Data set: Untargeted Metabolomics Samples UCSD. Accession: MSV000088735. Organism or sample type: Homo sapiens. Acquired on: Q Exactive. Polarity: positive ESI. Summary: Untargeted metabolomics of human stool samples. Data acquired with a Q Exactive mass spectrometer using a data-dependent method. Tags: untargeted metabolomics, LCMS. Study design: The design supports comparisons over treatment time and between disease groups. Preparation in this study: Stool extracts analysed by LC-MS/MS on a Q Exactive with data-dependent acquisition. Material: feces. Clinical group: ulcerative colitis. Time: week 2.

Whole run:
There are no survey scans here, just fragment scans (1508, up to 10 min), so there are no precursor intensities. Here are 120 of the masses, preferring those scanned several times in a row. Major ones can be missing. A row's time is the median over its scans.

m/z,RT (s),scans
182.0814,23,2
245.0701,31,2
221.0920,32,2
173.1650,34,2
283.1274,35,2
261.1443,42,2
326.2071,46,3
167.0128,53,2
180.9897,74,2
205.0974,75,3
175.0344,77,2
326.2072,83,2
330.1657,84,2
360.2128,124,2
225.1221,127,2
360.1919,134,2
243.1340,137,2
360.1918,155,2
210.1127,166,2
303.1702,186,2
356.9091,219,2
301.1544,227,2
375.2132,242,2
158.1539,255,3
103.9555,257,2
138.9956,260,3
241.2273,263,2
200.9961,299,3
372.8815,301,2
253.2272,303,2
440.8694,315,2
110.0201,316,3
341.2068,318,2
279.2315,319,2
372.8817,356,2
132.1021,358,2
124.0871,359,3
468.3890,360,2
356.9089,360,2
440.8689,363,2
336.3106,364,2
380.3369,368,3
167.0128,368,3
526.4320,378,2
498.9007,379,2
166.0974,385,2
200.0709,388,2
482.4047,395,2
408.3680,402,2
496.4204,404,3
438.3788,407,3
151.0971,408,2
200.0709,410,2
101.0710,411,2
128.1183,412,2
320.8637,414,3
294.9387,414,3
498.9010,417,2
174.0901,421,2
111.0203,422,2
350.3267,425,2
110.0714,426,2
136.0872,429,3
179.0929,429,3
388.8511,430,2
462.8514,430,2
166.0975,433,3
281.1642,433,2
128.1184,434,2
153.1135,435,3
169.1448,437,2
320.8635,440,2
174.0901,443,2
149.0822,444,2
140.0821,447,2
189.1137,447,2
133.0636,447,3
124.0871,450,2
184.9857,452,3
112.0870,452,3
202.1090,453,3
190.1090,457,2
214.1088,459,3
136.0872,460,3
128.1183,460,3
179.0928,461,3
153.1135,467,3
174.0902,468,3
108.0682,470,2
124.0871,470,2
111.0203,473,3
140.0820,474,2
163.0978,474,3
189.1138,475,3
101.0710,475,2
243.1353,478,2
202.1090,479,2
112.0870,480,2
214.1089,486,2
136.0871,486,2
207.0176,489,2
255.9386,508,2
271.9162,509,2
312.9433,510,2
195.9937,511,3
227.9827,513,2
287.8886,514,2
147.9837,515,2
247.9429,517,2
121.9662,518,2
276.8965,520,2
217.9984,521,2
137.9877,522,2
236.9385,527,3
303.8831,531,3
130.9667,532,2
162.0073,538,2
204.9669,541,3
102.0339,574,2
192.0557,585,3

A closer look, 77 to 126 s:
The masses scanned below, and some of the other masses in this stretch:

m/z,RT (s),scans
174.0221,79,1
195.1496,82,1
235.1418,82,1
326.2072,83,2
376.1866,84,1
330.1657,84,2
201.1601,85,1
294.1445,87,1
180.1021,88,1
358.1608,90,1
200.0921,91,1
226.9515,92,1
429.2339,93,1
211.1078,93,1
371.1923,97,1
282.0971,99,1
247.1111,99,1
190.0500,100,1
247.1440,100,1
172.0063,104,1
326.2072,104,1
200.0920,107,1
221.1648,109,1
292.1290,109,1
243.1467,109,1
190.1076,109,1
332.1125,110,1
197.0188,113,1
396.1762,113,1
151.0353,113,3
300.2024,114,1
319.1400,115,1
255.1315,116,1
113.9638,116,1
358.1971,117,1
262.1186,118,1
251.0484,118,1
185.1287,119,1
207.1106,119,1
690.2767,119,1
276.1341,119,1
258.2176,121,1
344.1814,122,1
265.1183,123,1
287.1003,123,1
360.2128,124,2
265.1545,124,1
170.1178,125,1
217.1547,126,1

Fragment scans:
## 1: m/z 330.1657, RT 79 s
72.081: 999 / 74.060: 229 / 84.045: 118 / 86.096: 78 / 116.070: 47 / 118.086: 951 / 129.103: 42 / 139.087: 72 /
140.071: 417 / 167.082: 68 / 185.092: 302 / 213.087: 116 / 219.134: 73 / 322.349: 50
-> Composition C14H24N3O6+; not identified further. (p = 0.93).
Peaks: 219.134: C9H19N2O4+ (loss of C5H5NO2); 213.087: C9H13N2O4+ (loss of C5H11NO2); 185.092: C8H13N2O3+ (loss of C6H11NO3); 167.082: C8H11N2O2+ (loss of C6H13NO4); 140.071: C7H10NO2+ (loss of C7H14N2O4); 139.087: C7H11N2O+ (loss of C7H13NO5); 129.103: C6H13N2O+; 118.086: C5H12NO2+; 116.070: C5H10NO2+; 86.096: C5H12N+; 84.045: C4H6NO+; 74.060: C3H8NO+; 72.081: C4H10N+

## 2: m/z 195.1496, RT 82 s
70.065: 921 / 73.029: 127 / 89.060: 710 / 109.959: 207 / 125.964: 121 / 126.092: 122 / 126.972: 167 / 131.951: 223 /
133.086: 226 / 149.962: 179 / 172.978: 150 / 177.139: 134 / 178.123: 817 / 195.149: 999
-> Best ion formula, uncertain: C11H19N2O+. The call may need more than this one scan.

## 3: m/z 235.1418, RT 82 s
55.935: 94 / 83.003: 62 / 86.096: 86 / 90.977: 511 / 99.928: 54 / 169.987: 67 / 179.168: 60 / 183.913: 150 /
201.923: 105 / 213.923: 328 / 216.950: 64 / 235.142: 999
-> Best ion formula, uncertain: C11H20N2NaO2+. Another ion of the same compound would help confirm this. Much of the strong signal is not assigned to this ion.

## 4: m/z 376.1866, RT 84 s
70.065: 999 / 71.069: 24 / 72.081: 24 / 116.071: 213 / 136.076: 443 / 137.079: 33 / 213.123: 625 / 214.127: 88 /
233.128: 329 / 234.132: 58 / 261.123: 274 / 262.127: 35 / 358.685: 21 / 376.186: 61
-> [M+H]+ of C19H25N3O5; probably Tyr-Pro-Pro, NC(Cc1ccc(O)cc1)C(=O)N1CCCC1C(=O)N1CCCC1C(=O)O or a near isomer. (p = 0.75).
Peaks: 376.186: C19H26N3O5+ (precursor); 261.123: C14H17N2O3+ (loss of C5H9NO2); 233.128: C13H17N2O2+ (loss of C6H9NO3); 213.123: C10H17N2O3+ (loss of C9H9NO2); 136.076: C8H10NO+; 116.071: C5H10NO2+; 70.065: C4H8N+

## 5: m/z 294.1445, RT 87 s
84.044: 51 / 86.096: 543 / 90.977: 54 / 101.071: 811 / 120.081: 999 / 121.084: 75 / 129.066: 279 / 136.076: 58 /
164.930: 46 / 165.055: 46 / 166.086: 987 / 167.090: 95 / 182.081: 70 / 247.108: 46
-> Ion C14H20N3O4+, likely [M+H]+ of C14H19N3O4; structure open. (p = 1.00).
Peaks: 247.108: C13H15N2O3+ (loss of CH5NO); 182.081: C9H12NO3+ (loss of C5H8N2O); 166.086: C9H12NO2+ (loss of C5H8N2O2); 165.055: C9H9O3+ (loss of C5H11N3O); 136.076: C8H10NO+ (loss of C6H10N2O3); 129.066: C5H9N2O2+ (loss of C9H11NO2); 120.081: C8H10N+ (loss of C6H10N2O4); 101.071: C4H9N2O+ (loss of C10H11NO3); 86.096: C5H12N+; 84.044: C4H6NO+

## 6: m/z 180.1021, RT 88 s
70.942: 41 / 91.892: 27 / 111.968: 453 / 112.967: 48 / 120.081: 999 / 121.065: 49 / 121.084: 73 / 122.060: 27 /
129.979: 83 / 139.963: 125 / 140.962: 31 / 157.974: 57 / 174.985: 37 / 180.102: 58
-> Best structure, with high confidence: Methyl l-phenylalaninate, COC(=O)C(N)Cc1ccccc1 (C10H13NO2, [M+H]+). (p = 0.98).
Peaks: 180.102: C10H14NO2+ (precursor); 121.065: C8H9O+ (loss of C2H5NO); 120.081: C8H10N+ phenylalanine immonium
Ranked candidates for C10H13NO2 [M+H]+: Methyl l-phenylalaninate, COC(=O)C(N)Cc1ccccc1 98%; not listed 2%

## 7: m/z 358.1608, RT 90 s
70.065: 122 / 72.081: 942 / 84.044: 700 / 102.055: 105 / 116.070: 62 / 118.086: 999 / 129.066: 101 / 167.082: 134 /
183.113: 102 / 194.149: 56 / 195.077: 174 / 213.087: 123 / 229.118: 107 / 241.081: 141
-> Composition C15H24N3O7+; not identified further. (p = 1.00).
Peaks: 241.081: C10H13N2O5+ (loss of C5H11NO2); 229.118: C10H17N2O4+ (loss of C5H7NO3); 213.087: C9H13N2O4+ (loss of C6H11NO3); 195.077: C9H11N2O3+ (loss of C6H13NO4); 194.149: C7H20N3O3+ (loss of C8H4O4); 183.113: C9H15N2O2+ (loss of C6H9NO5); 167.082: C8H11N2O2+ (loss of C7H13NO5); 129.066: C5H9N2O2+; 118.086: C5H12NO2+; 116.070: C5H10NO2+; 102.055: C4H8NO2+; 84.044: C4H6NO+; 72.081: C4H10N+; 70.065: C4H8N+

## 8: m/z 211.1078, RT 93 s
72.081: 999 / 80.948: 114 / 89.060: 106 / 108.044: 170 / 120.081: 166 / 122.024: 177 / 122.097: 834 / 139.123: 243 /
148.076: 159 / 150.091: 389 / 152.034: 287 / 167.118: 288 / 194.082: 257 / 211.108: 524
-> Ion C10H15N2O3+, likely [M+H]+ of C10H14N2O3; structure open. (p = 0.90).
Peaks: 211.108: C10H15N2O3+ (precursor); 194.082: C10H12NO3+ (loss of NH3); 167.118: C9H15N2O+ (loss of CO2); 152.034: C7H6NO3+ (loss of C3H9N); 150.091: C9H12NO+ (loss of CH3NO2); 148.076: C9H10NO+ (loss of CH5NO2); 139.123: C8H15N2+ (loss of C2O3); 122.097: C8H12N+ (loss of C2H3NO3); 122.024: C6H4NO2+ (loss of C4H11NO); 120.081: C8H10N+ (loss of C2H5NO3); 108.044: C6H6NO+ (loss of C4H9NO2); 89.060: C4H9O2+ (loss of C6H6N2O); 72.081: C4H10N+ (loss of C6H5NO3)
Ranked candidates for C10H14N2O3 [M+H]+: NCCCCn1c(C=O)ccc1C(=O)O (in silico) 12%; not listed 88%

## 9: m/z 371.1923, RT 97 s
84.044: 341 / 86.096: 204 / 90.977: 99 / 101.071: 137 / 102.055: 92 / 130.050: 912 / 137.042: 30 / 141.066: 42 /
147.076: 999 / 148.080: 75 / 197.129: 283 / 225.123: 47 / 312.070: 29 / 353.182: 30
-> Ion C16H27N4O6+, likely [M+H]+ of C16H26N4O6; structure open. (p = 0.79).
Peaks: 225.123: C11H17N2O3+ (loss of C5H10N2O3); 197.129: C10H17N2O2+ (loss of C6H10N2O4); 147.076: C5H11N2O3+; 141.066: C6H9N2O2+; 130.050: C5H8NO3+; 102.055: C4H8NO2+; 101.071: C4H9N2O+; 86.096: C5H12N+; 84.044: C4H6NO+
Ranked candidates for C16H26N4O6 [M+H]+: CC(C)CC(NC(=O)C1CCC(=O)N1)C(=O)NC(CCC(N)=O)C(=O)O (in silico) 7%; CCC(C)C(NC(=O)C1CCC(=O)N1)C(=O)NC(CCC(N)=O)C(=O)O (in silico) 5%; not listed 88%

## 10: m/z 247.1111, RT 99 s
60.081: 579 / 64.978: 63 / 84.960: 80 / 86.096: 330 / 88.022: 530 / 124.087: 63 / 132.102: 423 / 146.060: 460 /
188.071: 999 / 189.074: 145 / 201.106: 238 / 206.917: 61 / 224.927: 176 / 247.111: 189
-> Ion C10H19N2O3S+, likely [M+H]+ of C10H18N2O3S; structure open. This scan alone may not settle the call. (p = 0.92).
Peaks: 247.111: C10H19N2O3S+ (precursor); 201.106: C9H17N2OS+ (loss of CH2O2); 146.060: C9H8NO+; 132.102: C6H14NO2+ (loss of C4H5NOS); 88.022: C3H6NS+ (loss of C7H13NO3); 86.096: C5H12N+ (loss of C5H7NO3S); 60.081: C3H10N+ (loss of C7H9NO3S)

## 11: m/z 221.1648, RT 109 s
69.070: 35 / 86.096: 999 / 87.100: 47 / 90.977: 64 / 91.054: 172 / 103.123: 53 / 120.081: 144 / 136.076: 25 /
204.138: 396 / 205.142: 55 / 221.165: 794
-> Ion C13H21N2O+, likely [M+H]+ of C13H20N2O; structure open. (p = 0.99).
Peaks: 221.165: C13H21N2O+ (precursor); 204.138: C13H18NO+ (loss of NH3); 120.081: C8H10N+ (loss of C5H11NO); 103.123: C5H15N2+ (loss of C8H6O); 91.054: C7H7+ (loss of C6H14N2O); 86.096: C5H12N+ (loss of C8H9NO)
Ranked candidates for C13H20N2O [M+H]+: N-(5-aminopentyl)-2-phenylacetamide, NCCCCCNC(=O)Cc1ccccc1 (in silico) 23%; not listed 77%

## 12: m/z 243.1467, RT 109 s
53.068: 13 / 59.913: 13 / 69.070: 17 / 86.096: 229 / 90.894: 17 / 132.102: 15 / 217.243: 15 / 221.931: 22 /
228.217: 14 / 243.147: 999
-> Comes out with scan 11, and the two masses fit one molecule, C13H20N2O, as [M+H]+ there and [M+Na]+ here. So this ion is probably C13H20N2NaO+.
Peaks: 243.147: C13H20N2NaO+ (precursor); 86.096: C5H12N+ (loss of C8H8NNaO); 69.070: C5H9+ (loss of C8H11N2NaO)

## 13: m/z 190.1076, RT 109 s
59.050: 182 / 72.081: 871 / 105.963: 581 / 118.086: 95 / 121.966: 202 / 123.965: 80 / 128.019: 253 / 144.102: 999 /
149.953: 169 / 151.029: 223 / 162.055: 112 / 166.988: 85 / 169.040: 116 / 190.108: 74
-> Composition C8H16NO4+; not identified further. (p = 1.00).
Peaks: 190.108: C8H16NO4+ (precursor); 144.102: C7H14NO2+ (loss of CH2O2); 118.086: C5H12NO2+ (loss of C3H4O2); 72.081: C4H10N+ (loss of C4H6O4); 59.050: C3H7O+ (loss of C5H9NO3)

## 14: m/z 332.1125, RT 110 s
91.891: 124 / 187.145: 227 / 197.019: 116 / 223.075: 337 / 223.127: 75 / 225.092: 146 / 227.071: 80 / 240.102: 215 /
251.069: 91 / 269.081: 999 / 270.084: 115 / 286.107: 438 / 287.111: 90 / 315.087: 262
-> Composition C17H18NO6+; not identified further. (p = 0.93).
Peaks: 315.087: C17H15O6+ (loss of NH3); 286.107: C16H16NO4+ (loss of CH2O2); 269.081: C16H13O4+ (loss of CH5NO2); 251.069: C16H11O3+; 240.102: C15H14NO2+ (loss of C2H4O4); 227.071: C14H11O3+ (loss of C3H7NO3); 225.092: C15H13O2+ (loss of C2H5NO4); 223.075: C15H11O2+ (loss of C2H7NO4)

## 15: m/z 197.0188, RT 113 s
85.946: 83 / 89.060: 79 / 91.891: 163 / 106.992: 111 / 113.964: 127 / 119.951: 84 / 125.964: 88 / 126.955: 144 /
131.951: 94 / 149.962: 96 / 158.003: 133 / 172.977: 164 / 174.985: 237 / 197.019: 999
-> Reads as inorganic or metal-containing ion. (p = 0.65)

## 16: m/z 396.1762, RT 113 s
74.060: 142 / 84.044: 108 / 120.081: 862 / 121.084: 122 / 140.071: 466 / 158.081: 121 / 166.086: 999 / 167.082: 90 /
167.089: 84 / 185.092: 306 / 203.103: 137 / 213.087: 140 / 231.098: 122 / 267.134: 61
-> [M+H]+ of C18H25N3O7; probably Glu-Thr-Phe, CC(O)C(NC(=O)C(N)CCC(=O)O)C(=O)NC(Cc1ccccc1)C(=O)O or a near isomer. (p = 0.74).
Peaks: 267.134: C13H19N2O4+ (loss of C5H7NO3); 231.098: C9H15N2O5+ (loss of C9H11NO2); 213.087: C9H13N2O4+ (loss of C9H13NO3); 203.103: C8H15N2O4+ (loss of C10H11NO3); 185.092: C8H13N2O3+; 167.082: C8H11N2O2+; 166.086: C9H12NO2+; 158.081: C7H12NO3+; 140.071: C7H10NO2+; 120.081: C8H10N+; 84.044: C4H6NO+; 74.060: C3H8NO+

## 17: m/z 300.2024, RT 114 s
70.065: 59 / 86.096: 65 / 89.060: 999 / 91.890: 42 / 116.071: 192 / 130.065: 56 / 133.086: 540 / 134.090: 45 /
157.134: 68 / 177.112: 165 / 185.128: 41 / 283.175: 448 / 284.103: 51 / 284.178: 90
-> Best structure, with high confidence: Hexaethylene glycol, OCCOCCOCCOCCOCCOCCO (C12H26O7, [M+NH4]+). (p = 0.97). Class: Organooxygen compounds.
Peaks: 283.175: C12H27O7+ (loss of NH3); 133.086: C6H13O3+ (piece *CCOCCOCCO); 89.060: C4H9O2+ (piece *CCOCCO)
Ranked candidates for C12H26O7 [M+NH4]+: Hexaethylene glycol, OCCOCCOCCOCCOCCOCCO 97%; not listed 3%

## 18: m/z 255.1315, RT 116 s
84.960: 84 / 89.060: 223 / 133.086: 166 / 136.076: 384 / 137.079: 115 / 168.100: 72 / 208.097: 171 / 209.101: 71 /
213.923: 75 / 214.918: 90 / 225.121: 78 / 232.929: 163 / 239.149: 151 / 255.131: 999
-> Ion C10H20N2NaO4+, likely [M+Na]+ of C10H20N2O4; structure open.

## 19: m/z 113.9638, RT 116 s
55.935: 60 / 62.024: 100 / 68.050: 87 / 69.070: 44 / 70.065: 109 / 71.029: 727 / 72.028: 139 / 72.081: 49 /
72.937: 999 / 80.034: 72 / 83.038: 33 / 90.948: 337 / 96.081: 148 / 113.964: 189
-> Reads as iron adduct ion (FeC2H4NO+). This scan alone may not settle the call. (p = 0.95)

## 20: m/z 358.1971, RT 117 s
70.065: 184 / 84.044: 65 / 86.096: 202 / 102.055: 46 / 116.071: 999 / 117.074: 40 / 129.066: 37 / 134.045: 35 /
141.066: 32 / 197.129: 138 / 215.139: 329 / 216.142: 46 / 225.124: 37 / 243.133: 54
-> [M+H]+ of C16H27N3O6; a weak lead is Glu-Ile-Pro, CCC(C)C(NC(=O)C(N)CCC(=O)O)C(=O)N1CCCC1C(=O)O or something close to it. (p = 0.51).
Peaks: 243.133: C11H19N2O4+ (loss of C5H9NO2); 215.139: C10H19N2O3+ (loss of C6H9NO3); 197.129: C10H17N2O2+ (loss of C6H11NO4); 116.071: C5H10NO2+; 102.055: C4H8NO2+; 86.096: C5H12N+; 84.044: C4H6NO+; 70.065: C4H8N+
Ranked candidates for C16H27N3O6 [M+H]+: Glu-Ile-Pro, CCC(C)C(NC(=O)C(N)CCC(=O)O)C(=O)N1CCCC1C(=O)O 24%; Glu-Leu-Pro, CC(C)CC(NC(=O)C(N)CCC(=O)O)C(=O)N1CCCC1C(=O)O 11%; not listed 65%

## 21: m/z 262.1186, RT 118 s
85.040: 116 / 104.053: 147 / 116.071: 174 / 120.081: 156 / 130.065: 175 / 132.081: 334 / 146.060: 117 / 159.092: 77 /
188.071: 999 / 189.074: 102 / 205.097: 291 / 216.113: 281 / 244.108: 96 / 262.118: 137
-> [M+H]+ of C13H15N3O3; a weak lead is Glycyl-tryptophan, NCC(=O)NC(Cc1c[nH]c2ccccc12)C(=O)O or something close to it. (p = 0.66).
Peaks: 262.118: C13H16N3O3+ (precursor); 244.108: C13H14N3O2+ (loss of H2O); 216.113: C12H14N3O+ (loss of CH2O2); 205.097: C11H13N2O2+ (loss of C2H3NO); 188.071: C11H10NO2+ (loss of C2H6N2O); 159.092: C10H11N2+ (loss of C3H5NO3); 146.060: C9H8NO+ (loss of C4H8N2O2); 132.081: C9H10N+ (loss of C4H6N2O3); 130.065: C9H8N+ (loss of C4H8N2O3); 120.081: C8H10N+ (loss of C5H6N2O3); 116.071: C5H10NO2+ (loss of C8H6N2O); 85.040: C3H5N2O+ (loss of C10H11NO2)

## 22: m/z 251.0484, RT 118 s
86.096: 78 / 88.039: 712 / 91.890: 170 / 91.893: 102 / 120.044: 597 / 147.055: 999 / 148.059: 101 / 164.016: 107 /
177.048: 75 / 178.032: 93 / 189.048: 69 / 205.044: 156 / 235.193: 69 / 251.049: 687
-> Ion C11H11N2O3S+, likely [M+H]+ of C11H10N2O3S; structure open. (p = 0.95).
Peaks: 251.049: C11H11N2O3S+ (precursor); 205.044: C10H9N2OS+ (loss of CH2O2); 189.048: C10H9N2S+ (loss of CH2O3); 178.032: C9H8NOS+ (loss of C2H3NO2); 177.048: C9H9N2S+ (loss of C2H2O3); 164.016: C8H6NOS+ (loss of C3H5NO2); 147.055: C8H7N2O+ (loss of C3H4O2S); 120.044: C7H6NO+ (loss of C4H5NO2S); 88.039: C3H6NO2+ (loss of C8H5NOS)
Ranked candidates for C11H10N2O3S [M+H]+: O=C(O)C1CSC2(N1)C(=O)Nc1ccccc12 26%; O=C(O)C1CSC2Nc3ccccc3C(=O)N21 (in silico) 9%; not listed 65%

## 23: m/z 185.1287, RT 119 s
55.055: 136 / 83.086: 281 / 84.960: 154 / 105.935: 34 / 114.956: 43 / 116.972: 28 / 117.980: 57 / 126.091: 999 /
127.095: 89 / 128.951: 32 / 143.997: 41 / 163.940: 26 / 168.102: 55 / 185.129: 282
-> Best ion formula, uncertain: C9H17N2O2+. Another ion of the same compound would help confirm this. (p = 0.62).
Peaks: 185.129: C9H17N2O2+ (precursor); 168.102: C9H14NO2+ (loss of NH3); 126.091: C7H12NO+ (loss of C2H5NO); 83.086: C6H11+ (loss of C3H6N2O2); 55.055: C4H7+ (loss of C5H10N2O2)

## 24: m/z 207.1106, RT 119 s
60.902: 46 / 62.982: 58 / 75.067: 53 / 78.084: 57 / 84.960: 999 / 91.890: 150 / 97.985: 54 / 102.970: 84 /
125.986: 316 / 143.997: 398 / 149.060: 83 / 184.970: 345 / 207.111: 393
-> Best ion formula, uncertain: C9H16N2NaO2+. Another ion of the same compound would help confirm this. Much of the strong signal is not assigned to this ion.

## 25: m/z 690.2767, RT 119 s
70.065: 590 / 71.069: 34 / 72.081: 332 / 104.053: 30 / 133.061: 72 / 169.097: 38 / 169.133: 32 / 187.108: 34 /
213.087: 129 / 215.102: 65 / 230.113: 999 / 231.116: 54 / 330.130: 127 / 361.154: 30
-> Composition C27H44N7O12S+; not identified further. (p = 0.98).
Peaks: 230.113: C9H16N3O4+; 215.102: C9H15N2O4+; 213.087: C9H13N2O4+; 133.061: C4H9N2O3+; 72.081: C4H10N+; 70.065: C4H8N+

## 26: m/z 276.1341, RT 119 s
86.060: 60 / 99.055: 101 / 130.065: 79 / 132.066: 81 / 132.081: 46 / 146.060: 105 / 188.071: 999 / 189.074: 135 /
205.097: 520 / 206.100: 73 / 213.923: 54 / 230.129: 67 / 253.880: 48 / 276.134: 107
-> [M+H]+ of C14H17N3O3; probably Alanyl-tryptophan, CC(N)C(=O)NC(Cc1c[nH]c2ccccc12)C(=O)O or a near isomer. (p = 0.72). Class: Carboxylic acids and derivatives.
Peaks: 276.134: C14H18N3O3+ (precursor); 230.129: C13H16N3O+ (loss of CH2O2); 205.097: C11H13N2O2+ (loss of C3H5NO); 188.071: C11H10NO2+ (loss of C3H8N2O); 146.060: C9H8NO+ (loss of C5H10N2O2); 132.081: C9H10N+ (loss of C5H8N2O3); 132.066: C5H10NO3+ (loss of C9H8N2); 130.065: C9H8N+ (loss of C5H10N2O3); 99.055: C4H7N2O+ (loss of C10H11NO2); 86.060: C4H8NO+ (loss of C10H10N2O2)

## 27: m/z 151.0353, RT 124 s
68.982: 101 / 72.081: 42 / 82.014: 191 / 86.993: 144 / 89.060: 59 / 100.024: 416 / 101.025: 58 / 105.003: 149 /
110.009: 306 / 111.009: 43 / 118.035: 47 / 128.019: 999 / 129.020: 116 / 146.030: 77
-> Reads as magnesium adduct ion (MgC5H7N2O2+). (p = 0.79)

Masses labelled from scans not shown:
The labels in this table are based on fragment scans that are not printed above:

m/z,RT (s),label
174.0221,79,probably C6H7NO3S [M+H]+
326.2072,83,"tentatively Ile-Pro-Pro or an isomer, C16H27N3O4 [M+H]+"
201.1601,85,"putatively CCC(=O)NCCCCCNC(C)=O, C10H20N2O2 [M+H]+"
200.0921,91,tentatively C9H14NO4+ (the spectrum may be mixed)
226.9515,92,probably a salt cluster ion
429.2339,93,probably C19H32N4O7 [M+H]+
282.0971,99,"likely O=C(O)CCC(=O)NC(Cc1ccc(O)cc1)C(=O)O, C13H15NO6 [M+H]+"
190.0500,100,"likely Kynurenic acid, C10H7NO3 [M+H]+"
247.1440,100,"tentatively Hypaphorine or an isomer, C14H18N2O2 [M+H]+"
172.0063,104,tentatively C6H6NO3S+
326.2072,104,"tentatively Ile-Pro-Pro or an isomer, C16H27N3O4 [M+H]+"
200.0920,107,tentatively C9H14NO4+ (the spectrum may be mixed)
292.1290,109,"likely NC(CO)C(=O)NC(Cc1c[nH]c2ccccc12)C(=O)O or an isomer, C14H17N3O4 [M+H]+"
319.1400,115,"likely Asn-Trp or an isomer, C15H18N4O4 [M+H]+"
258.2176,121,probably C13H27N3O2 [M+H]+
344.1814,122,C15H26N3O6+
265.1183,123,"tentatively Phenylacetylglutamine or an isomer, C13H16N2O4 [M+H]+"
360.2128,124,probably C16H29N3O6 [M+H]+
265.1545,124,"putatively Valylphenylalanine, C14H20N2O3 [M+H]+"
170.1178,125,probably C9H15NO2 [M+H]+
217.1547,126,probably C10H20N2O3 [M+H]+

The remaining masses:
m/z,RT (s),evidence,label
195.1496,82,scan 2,tentatively C11H19N2O+
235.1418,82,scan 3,tentatively C11H20N2NaO2+ (the spectrum may be mixed)
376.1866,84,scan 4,"likely Tyr-Pro-Pro or an isomer, C19H25N3O5 [M+H]+"
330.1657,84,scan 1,C14H24N3O6+
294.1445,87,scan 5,probably C14H19N3O4 [M+H]+
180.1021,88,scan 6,"Methyl l-phenylalaninate, C10H13NO2 [M+H]+"
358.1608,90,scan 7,C15H24N3O7+
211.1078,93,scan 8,probably C10H14N2O3 [M+H]+
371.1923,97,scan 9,probably C16H26N4O6 [M+H]+
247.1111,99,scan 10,probably C10H18N2O3S [M+H]+
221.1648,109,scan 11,probably C13H20N2O [M+H]+
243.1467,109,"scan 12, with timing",probably [M+Na]+ of the molecule that gives 221.1648 (C13H20N2O)
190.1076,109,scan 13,C8H16NO4+
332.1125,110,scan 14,C17H18NO6+
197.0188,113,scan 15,probably an inorganic or metal-containing ion
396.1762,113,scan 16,"likely Glu-Thr-Phe or an isomer, C18H25N3O7 [M+H]+"
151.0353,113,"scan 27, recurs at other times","probably a magnesium adduct ion (perhaps background, or a peak's tail)"
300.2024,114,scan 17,"Hexaethylene glycol, C12H26O7 [M+NH4]+, usually a lab contaminant"
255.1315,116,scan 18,probably C10H20N2O4 [M+Na]+
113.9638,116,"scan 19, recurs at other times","probably an iron adduct ion (perhaps background, or a peak's tail)"
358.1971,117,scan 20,"tentatively Glu-Ile-Pro or an isomer, C16H27N3O6 [M+H]+"
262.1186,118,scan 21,"tentatively Glycyl-tryptophan or an isomer, C13H15N3O3 [M+H]+"
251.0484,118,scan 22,probably C11H10N2O3S [M+H]+
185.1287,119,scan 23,tentatively C9H17N2O2+
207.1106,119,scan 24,tentatively C9H16N2NaO2+ (the spectrum may be mixed)
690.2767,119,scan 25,C27H44N7O12S+
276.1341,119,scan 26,"likely Alanyl-tryptophan or an isomer, C14H17N3O3 [M+H]+"
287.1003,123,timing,probably [M+Na]+ of the molecule that gives 265.1183 (tentatively Phenylacetylglutamine or an isomer)

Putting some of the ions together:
- At 109 s, 2 masses probably come from one molecule, C13H20N2O: 221.1648 [M+H]+ and 243.1467 [M+Na]+.
- At 123 s, 2 masses probably come from one molecule, tentatively Phenylacetylglutamine or an isomer (C13H16N2O4): 265.1183 [M+H]+ and 287.1003 [M+Na]+.